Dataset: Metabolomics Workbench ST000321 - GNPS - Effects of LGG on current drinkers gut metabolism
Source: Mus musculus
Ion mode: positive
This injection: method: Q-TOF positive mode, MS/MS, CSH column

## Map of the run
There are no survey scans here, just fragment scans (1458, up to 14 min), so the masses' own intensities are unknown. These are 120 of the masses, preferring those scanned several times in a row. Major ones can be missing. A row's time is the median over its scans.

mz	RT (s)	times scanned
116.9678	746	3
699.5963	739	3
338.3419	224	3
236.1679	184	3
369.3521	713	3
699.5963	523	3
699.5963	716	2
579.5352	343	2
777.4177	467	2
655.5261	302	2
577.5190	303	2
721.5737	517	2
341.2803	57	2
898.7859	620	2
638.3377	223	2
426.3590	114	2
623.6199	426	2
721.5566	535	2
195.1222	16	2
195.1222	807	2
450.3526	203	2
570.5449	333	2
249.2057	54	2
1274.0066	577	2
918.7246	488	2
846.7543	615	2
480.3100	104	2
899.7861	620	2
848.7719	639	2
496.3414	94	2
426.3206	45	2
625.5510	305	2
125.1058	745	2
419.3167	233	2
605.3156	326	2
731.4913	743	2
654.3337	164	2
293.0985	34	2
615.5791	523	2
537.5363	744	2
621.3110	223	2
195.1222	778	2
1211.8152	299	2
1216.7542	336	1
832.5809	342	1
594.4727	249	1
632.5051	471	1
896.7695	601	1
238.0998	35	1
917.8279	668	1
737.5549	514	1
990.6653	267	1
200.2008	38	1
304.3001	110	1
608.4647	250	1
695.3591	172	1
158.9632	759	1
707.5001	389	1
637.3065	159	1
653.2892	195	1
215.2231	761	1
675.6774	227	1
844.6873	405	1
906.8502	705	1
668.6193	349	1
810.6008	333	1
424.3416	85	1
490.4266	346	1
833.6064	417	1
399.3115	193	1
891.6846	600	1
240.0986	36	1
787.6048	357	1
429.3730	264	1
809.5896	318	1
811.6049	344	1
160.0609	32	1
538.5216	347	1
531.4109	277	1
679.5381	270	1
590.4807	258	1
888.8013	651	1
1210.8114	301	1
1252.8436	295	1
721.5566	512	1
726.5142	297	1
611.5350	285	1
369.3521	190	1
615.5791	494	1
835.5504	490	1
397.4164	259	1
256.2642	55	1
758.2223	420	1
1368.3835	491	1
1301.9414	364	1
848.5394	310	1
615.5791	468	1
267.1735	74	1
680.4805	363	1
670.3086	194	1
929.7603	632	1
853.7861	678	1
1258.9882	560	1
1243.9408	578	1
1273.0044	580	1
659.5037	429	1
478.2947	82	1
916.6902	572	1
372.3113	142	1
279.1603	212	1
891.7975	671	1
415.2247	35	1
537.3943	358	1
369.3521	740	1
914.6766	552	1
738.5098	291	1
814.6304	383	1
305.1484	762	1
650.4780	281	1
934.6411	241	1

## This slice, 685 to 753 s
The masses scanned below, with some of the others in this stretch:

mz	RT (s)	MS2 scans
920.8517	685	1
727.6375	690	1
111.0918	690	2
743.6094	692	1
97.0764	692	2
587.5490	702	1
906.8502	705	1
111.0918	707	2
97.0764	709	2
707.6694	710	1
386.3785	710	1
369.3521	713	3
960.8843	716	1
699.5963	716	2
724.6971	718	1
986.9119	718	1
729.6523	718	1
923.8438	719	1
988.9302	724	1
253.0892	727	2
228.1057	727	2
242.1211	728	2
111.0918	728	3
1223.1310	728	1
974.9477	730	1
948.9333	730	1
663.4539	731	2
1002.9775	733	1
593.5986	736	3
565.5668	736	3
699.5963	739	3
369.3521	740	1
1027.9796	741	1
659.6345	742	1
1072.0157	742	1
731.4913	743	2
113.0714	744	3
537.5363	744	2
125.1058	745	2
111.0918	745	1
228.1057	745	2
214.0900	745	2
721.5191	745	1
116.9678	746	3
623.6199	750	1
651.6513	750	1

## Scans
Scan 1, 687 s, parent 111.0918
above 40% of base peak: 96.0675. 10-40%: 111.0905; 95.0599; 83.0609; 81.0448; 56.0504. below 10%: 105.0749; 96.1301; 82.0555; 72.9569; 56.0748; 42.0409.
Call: The ion is C6H11N2+. (p = 1.00). Likely class: Azoles.
Peak formulas, by exact mass:
- m/z 81.0448 C4H5N2+
- m/z 83.0609 C4H7N2+
- m/z 95.0599 C5H7N2+
- m/z 111.0905 C6H11N2+ (precursor)

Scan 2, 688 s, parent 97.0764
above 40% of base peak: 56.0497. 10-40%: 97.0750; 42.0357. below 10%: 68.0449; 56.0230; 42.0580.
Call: The ion is C5H9N2+. (p = 0.99).
Peak formulas, by exact mass:
- m/z 56.0497 C3H6N+
- m/z 97.0750 C5H9N2+ (precursor)

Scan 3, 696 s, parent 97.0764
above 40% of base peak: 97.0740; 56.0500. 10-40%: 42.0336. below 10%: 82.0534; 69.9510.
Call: The ion is C5H9N2+. (p = 1.00).
Peak formulas, by exact mass:
- m/z 42.0336 C2H4N+
- m/z 56.0500 C3H6N+

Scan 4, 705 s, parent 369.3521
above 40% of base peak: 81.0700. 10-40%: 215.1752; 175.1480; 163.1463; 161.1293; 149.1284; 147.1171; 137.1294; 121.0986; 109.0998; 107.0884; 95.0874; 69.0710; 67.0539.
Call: The ion is C27H45+. This scan alone may not settle the call.

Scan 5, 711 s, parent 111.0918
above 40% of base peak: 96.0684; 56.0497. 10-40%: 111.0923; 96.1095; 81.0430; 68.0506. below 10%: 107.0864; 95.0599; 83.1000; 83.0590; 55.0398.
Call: The ion is C6H11N2+. (p = 1.00). Likely class: Azoles.
Peak formulas, by exact mass:
- m/z 56.0497 C3H6N+
- m/z 95.0599 C5H7N2+
- m/z 111.0923 C6H11N2+ (precursor)

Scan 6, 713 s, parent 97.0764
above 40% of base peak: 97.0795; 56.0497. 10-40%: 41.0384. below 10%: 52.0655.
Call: The ion is C5H9N2+. (p = 0.98).
Peak formulas, by exact mass:
- m/z 41.0384 C3H5+
- m/z 56.0497 C3H6N+

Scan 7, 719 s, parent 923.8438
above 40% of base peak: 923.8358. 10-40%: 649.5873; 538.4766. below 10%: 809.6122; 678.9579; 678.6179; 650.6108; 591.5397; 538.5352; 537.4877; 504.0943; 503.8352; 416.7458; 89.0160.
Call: Tentative composition C61H111O5+.

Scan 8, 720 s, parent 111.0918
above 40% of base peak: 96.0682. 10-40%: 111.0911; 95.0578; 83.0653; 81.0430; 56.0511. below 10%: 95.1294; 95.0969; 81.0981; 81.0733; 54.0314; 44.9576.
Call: The ion is C6H11N2+. (p = 1.00) Likely class: Azoles.

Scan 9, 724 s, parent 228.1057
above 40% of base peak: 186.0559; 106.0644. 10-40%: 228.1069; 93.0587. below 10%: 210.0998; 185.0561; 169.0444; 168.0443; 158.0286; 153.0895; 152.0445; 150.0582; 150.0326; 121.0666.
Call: Tentative composition C11H18NO2S+. This spectrum alone may not be enough to confirm it. (p = 0.79).
Peak formulas, by exact mass:
- m/z 106.0644 C7H8N+
- m/z 228.1069 C11H18NO2S+ (precursor)

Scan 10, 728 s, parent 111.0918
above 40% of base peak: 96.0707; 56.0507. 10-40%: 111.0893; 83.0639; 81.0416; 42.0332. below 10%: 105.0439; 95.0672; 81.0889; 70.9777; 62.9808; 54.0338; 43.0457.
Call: Tentative composition C6H11N2+. This spectrum alone may not be enough to confirm it.

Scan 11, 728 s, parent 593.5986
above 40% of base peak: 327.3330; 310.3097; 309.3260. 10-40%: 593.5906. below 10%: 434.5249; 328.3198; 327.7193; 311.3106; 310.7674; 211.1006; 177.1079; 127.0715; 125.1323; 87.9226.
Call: Tentatively CCCCCCCCCCCCCCCCCC(=O)NCCNC(=O)CCCCCCCCCCCCCCCCC or a related isomer (C38H76N2O2, [M+H]+). This scan alone may not settle the call. (p = 0.62).
Peak formulas, by exact mass:
- m/z 309.3260 C20H41N2+
- m/z 310.3097 C20H40NO+
- m/z 328.3198 C20H42NO2+
- m/z 593.5906 C38H77N2O2+ (precursor)

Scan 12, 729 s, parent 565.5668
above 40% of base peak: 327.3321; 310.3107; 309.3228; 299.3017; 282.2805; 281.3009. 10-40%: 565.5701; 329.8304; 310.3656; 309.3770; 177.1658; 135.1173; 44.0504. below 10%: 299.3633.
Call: Tentative composition C36H73N2O2+. This spectrum alone may not be enough to confirm it. Some main peaks are unassigned, so the spectrum may be mixed.

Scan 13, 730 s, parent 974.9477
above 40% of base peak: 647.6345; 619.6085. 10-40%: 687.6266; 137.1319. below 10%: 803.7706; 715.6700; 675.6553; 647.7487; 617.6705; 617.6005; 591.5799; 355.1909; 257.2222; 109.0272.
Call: Ion C63H124NO5+, likely [M+NH4]+ of C63H120O5; structure open. (p = 0.98).
Peak formulas, by exact mass:
- m/z 109.0272 C6H5O2+
- m/z 137.1319 C10H17+
- m/z 647.6345 C43H83O3+

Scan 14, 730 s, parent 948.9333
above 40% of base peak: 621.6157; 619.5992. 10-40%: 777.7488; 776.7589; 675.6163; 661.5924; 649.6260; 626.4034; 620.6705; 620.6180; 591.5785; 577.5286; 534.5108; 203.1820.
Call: Tentative composition C61H122NO5+. (p = 0.87).
Peak formulas, by exact mass:
- m/z 619.5992 C41H79O3+
- m/z 620.6705 C42H86NO+
- m/z 621.6157 C41H81O3+

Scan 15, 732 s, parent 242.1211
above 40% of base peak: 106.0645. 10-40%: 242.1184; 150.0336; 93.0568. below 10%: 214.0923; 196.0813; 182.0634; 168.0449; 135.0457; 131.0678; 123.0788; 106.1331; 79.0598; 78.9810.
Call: Ion C12H20NO2S+, likely [M+H]+ of C12H19NO2S; structure open. This scan alone may not settle the call. (p = 0.90).
Peak formulas, by exact mass:
- m/z 93.0568 C6H7N+•
- m/z 106.0645 C7H8N+
- m/z 242.1184 C12H20NO2S+ (precursor)

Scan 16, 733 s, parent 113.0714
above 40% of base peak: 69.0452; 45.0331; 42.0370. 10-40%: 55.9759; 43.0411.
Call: Ion C5H9N2O+, likely [M+H]+ of C5H8N2O; structure open. (p = 0.73).
Peak formulas, by exact mass:
- m/z 45.0331 C2H5O+
- m/z 69.0452 C3H5N2+
Possible structures for C5H8N2O [M+H]+ (probability):
- OCCn1ccnc1: 0.34
- something else: 0.66

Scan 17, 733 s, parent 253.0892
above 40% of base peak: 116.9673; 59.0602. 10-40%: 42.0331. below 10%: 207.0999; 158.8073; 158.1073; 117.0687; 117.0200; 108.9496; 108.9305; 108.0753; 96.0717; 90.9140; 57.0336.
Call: Fragments with one fitting formula: 59.0602 C2H7N2+, 57.0336 C3H5O+, 42.0331 C2H4N+. No formula scored well. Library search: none.

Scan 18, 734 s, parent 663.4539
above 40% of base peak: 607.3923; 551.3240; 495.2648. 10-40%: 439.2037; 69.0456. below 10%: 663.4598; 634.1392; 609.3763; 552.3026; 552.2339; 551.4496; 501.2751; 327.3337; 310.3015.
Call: The ion is C42H64O4P+. This scan alone may not settle the call. (p = 0.97).
Peak formulas, by exact mass:
- m/z 439.2037 C26H32O4P+
- m/z 495.2648 C30H40O4P+
- m/z 607.3923 C38H56O4P+
- m/z 663.4598 C42H64O4P+ (precursor)

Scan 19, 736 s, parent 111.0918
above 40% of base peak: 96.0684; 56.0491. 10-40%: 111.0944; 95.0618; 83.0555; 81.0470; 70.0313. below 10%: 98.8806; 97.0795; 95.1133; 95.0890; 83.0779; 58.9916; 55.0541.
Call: The ion is C6H11N2+. (p = 1.00). Likely class: Azoles.
Peak formulas, by exact mass:
- m/z 56.0491 C3H6N+

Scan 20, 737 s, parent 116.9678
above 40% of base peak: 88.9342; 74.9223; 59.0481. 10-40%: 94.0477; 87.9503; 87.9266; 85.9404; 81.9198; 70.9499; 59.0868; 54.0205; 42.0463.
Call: Likely inorganic or metal-containing ion. (p = 0.65)

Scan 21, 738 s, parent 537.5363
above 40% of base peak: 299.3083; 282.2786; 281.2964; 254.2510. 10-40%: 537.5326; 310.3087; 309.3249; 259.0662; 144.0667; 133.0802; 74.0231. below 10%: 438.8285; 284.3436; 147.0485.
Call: Tentative composition C34H69N2O2+. This spectrum alone may not be enough to confirm it.

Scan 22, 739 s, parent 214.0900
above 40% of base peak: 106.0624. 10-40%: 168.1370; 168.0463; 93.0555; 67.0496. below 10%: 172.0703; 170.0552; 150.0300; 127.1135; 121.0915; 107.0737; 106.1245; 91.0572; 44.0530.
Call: The ion is C10H16NO2S+. This scan alone may not settle the call. Some main peaks are unassigned, so the spectrum may be mixed.

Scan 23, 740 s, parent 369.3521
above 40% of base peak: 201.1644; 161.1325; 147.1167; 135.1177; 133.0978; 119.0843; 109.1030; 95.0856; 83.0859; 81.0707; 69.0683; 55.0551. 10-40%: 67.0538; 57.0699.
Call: The ion is C27H45+. (p = 1.00). Likely class: Steroids and steroid derivatives.
Peak formulas, by exact mass:
- m/z 55.0551 C4H7+
- m/z 57.0699 C4H9+
- m/z 67.0538 C5H7+
- m/z 81.0707 C6H9+
- m/z 83.0859 C6H11+
- m/z 95.0856 C7H11+
- m/z 147.1167 C11H15+
- m/z 161.1325 C12H17+
- m/z 201.1644 C15H21+

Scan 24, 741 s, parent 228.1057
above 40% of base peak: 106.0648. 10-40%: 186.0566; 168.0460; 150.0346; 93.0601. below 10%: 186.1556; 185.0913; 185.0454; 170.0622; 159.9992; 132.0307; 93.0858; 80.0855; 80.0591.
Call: Tentative composition C11H18NO2S+. This spectrum alone may not be enough to confirm it. (p = 0.79).
Peak formulas, by exact mass:
- m/z 106.0648 C7H8N+

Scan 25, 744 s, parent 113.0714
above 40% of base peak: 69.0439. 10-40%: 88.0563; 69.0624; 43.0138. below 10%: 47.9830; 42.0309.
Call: Ion C5H9N2O+, likely [M+H]+ of C5H8N2O; structure open. This scan alone may not settle the call. (p = 0.87).
Peak formulas, by exact mass:
- m/z 69.0439 C3H5N2+
Possible structures for C5H8N2O [M+H]+ (probability):
- OCCn1ccnc1: 0.32
- 2-pyrazol-1-ylethanol, OCCn1cccn1: 0.20
- something else: 0.48

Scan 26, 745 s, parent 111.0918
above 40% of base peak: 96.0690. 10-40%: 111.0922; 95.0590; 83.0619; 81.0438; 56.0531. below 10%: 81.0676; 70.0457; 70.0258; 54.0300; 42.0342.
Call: The ion is C6H11N2+. (p = 1.00). Likely class: Azoles.
Peak formulas, by exact mass:
- m/z 42.0342 C2H4N+
- m/z 81.0438 C4H5N2+
- m/z 111.0922 C6H11N2+ (precursor)

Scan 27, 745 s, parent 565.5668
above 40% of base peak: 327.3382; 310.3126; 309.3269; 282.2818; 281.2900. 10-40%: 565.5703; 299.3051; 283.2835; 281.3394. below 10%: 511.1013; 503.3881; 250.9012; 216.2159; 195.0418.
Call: Tentative composition C36H73N2O2+. This scan alone may not settle the call.

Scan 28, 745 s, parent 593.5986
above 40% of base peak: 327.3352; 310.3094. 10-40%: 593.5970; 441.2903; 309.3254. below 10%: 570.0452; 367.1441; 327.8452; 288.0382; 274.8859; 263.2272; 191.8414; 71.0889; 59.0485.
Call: Tentatively CCCCCCCCCCCCCCCCCC(=O)NCCNC(=O)CCCCCCCCCCCCCCCCC or a related isomer (C38H76N2O2, [M+H]+). (p = 0.61). Likely class: Fatty Acyls. This scan alone may not settle the call.
Peak formulas, by exact mass:
- m/z 59.0485 C3H7O+
- m/z 309.3254 C20H41N2+
- m/z 310.3094 C20H40NO+
- m/z 327.3352 C20H43N2O+
- m/z 593.5970 C38H77N2O2+ (precursor)

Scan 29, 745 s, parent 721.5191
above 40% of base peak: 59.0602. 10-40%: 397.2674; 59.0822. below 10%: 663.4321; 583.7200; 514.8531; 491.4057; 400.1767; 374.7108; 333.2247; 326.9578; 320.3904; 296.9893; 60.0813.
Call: Fragments with one fitting formula: 60.0813 C3H10N+, 59.0602 C2H7N2+. No formula scored well. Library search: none.

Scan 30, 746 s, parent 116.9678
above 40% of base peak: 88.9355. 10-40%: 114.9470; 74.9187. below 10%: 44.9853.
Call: Likely inorganic or metal-containing ion. (p = 0.65)

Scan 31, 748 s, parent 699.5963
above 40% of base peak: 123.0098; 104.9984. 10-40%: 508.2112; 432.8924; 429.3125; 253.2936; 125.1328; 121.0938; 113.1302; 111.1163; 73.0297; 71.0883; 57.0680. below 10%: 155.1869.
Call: Fragments with one fitting formula: 125.1328 C9H17+, 111.1163 C8H15+. No formula scored well. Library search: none.

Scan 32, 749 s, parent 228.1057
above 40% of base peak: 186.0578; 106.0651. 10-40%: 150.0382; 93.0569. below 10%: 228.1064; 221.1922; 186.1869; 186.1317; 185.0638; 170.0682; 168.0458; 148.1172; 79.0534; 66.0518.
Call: Ion C11H18NO2S+, likely [M+H]+ of C11H17NO2S; structure open. (p = 0.75).
Peak formulas, by exact mass:
- m/z 93.0569 C6H7N+•
- m/z 106.0651 C7H8N+
- m/z 186.0578 C8H12NO2S+
- m/z 228.1064 C11H18NO2S+ (precursor)
Possible structures for C11H17NO2S [M+H]+ (probability):
- N-(2-propan-2-ylsulfonylethyl)aniline, CC(C)S(=O)(=O)CCNc1ccccc1: 0.18
- something else: 0.82

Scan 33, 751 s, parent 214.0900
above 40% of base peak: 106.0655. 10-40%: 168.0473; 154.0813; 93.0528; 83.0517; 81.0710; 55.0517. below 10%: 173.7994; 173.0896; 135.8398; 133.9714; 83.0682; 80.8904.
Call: Ion C10H16NO2S+, likely [M+H]+ of C10H15NO2S; structure open. (p = 0.75).
Peak formulas, by exact mass:
- m/z 106.0655 C7H8N+
- m/z 168.0473 C8H10NOS+
Possible structures for C10H15NO2S [M+H]+ (probability):
- CC1(C)C2CCC13CS(=O)(=O)N=C3C2: 0.13
- something else: 0.87

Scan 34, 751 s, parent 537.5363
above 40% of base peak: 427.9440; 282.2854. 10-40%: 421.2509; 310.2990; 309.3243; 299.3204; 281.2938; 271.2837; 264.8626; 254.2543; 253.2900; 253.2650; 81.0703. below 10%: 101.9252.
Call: Tentative composition C34H69N2O2+. Some main peaks are unassigned, so the spectrum may be mixed.

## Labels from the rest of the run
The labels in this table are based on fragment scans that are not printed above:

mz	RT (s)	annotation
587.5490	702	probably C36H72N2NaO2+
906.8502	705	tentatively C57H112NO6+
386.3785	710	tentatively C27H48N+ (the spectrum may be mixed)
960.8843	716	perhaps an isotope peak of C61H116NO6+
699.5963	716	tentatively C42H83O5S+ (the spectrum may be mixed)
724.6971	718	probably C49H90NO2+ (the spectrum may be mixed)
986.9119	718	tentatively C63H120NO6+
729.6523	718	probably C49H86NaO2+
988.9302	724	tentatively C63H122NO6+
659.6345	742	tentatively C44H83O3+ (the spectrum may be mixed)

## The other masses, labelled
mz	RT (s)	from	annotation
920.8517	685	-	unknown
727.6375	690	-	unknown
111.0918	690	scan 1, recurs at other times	C6H11N2+ (perhaps background, or a peak's tail)
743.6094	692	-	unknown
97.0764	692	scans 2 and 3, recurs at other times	C5H9N2+ (perhaps background, or a peak's tail)
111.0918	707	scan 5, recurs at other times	C6H11N2+ (perhaps background, or a peak's tail)
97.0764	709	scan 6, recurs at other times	C5H9N2+ (perhaps background, or a peak's tail)
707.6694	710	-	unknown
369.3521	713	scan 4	probably C27H45+
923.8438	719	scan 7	tentatively C61H111O5+
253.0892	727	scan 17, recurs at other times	unknown (perhaps background, or a peak's tail)
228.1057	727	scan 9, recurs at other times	tentatively C11H18NO2S+ (perhaps background, or a peak's tail)
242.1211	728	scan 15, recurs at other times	probably C12H19NO2S [M+H]+ (perhaps background, or a peak's tail)
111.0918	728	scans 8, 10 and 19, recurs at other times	C6H11N2+ (perhaps background, or a peak's tail)
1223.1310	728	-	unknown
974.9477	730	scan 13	probably C63H120O5 [M+NH4]+
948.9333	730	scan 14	tentatively C61H122NO5+
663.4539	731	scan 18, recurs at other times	probably C42H64O4P+ (perhaps background, or a peak's tail)
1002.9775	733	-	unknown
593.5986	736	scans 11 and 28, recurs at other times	tentatively CCCCCCCCCCCCCCCCCC(=O)NCCNC(=O)CCCCCCCCCCCCCCCCC or an isomer, C38H76N2O2 [M+H]+, usually a lab contaminant (perhaps background, or a peak's tail)
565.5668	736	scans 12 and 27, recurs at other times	tentatively C36H73N2O2+ (the spectrum may be mixed) (perhaps background, or a peak's tail)
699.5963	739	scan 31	unknown
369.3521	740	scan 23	C27H45+
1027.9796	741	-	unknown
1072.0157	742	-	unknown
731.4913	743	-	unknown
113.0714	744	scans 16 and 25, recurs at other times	probably C5H8N2O [M+H]+ (perhaps background, or a peak's tail)
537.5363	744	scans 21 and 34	tentatively C34H69N2O2+
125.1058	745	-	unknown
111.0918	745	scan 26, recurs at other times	C6H11N2+ (perhaps background, or a peak's tail)
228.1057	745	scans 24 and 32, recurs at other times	probably C11H17NO2S [M+H]+ (perhaps background, or a peak's tail)
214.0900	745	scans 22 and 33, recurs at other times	probably C10H15NO2S [M+H]+ (perhaps background, or a peak's tail)
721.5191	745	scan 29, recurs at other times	unknown (perhaps background, or a peak's tail)
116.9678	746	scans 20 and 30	probably an inorganic or metal-containing ion
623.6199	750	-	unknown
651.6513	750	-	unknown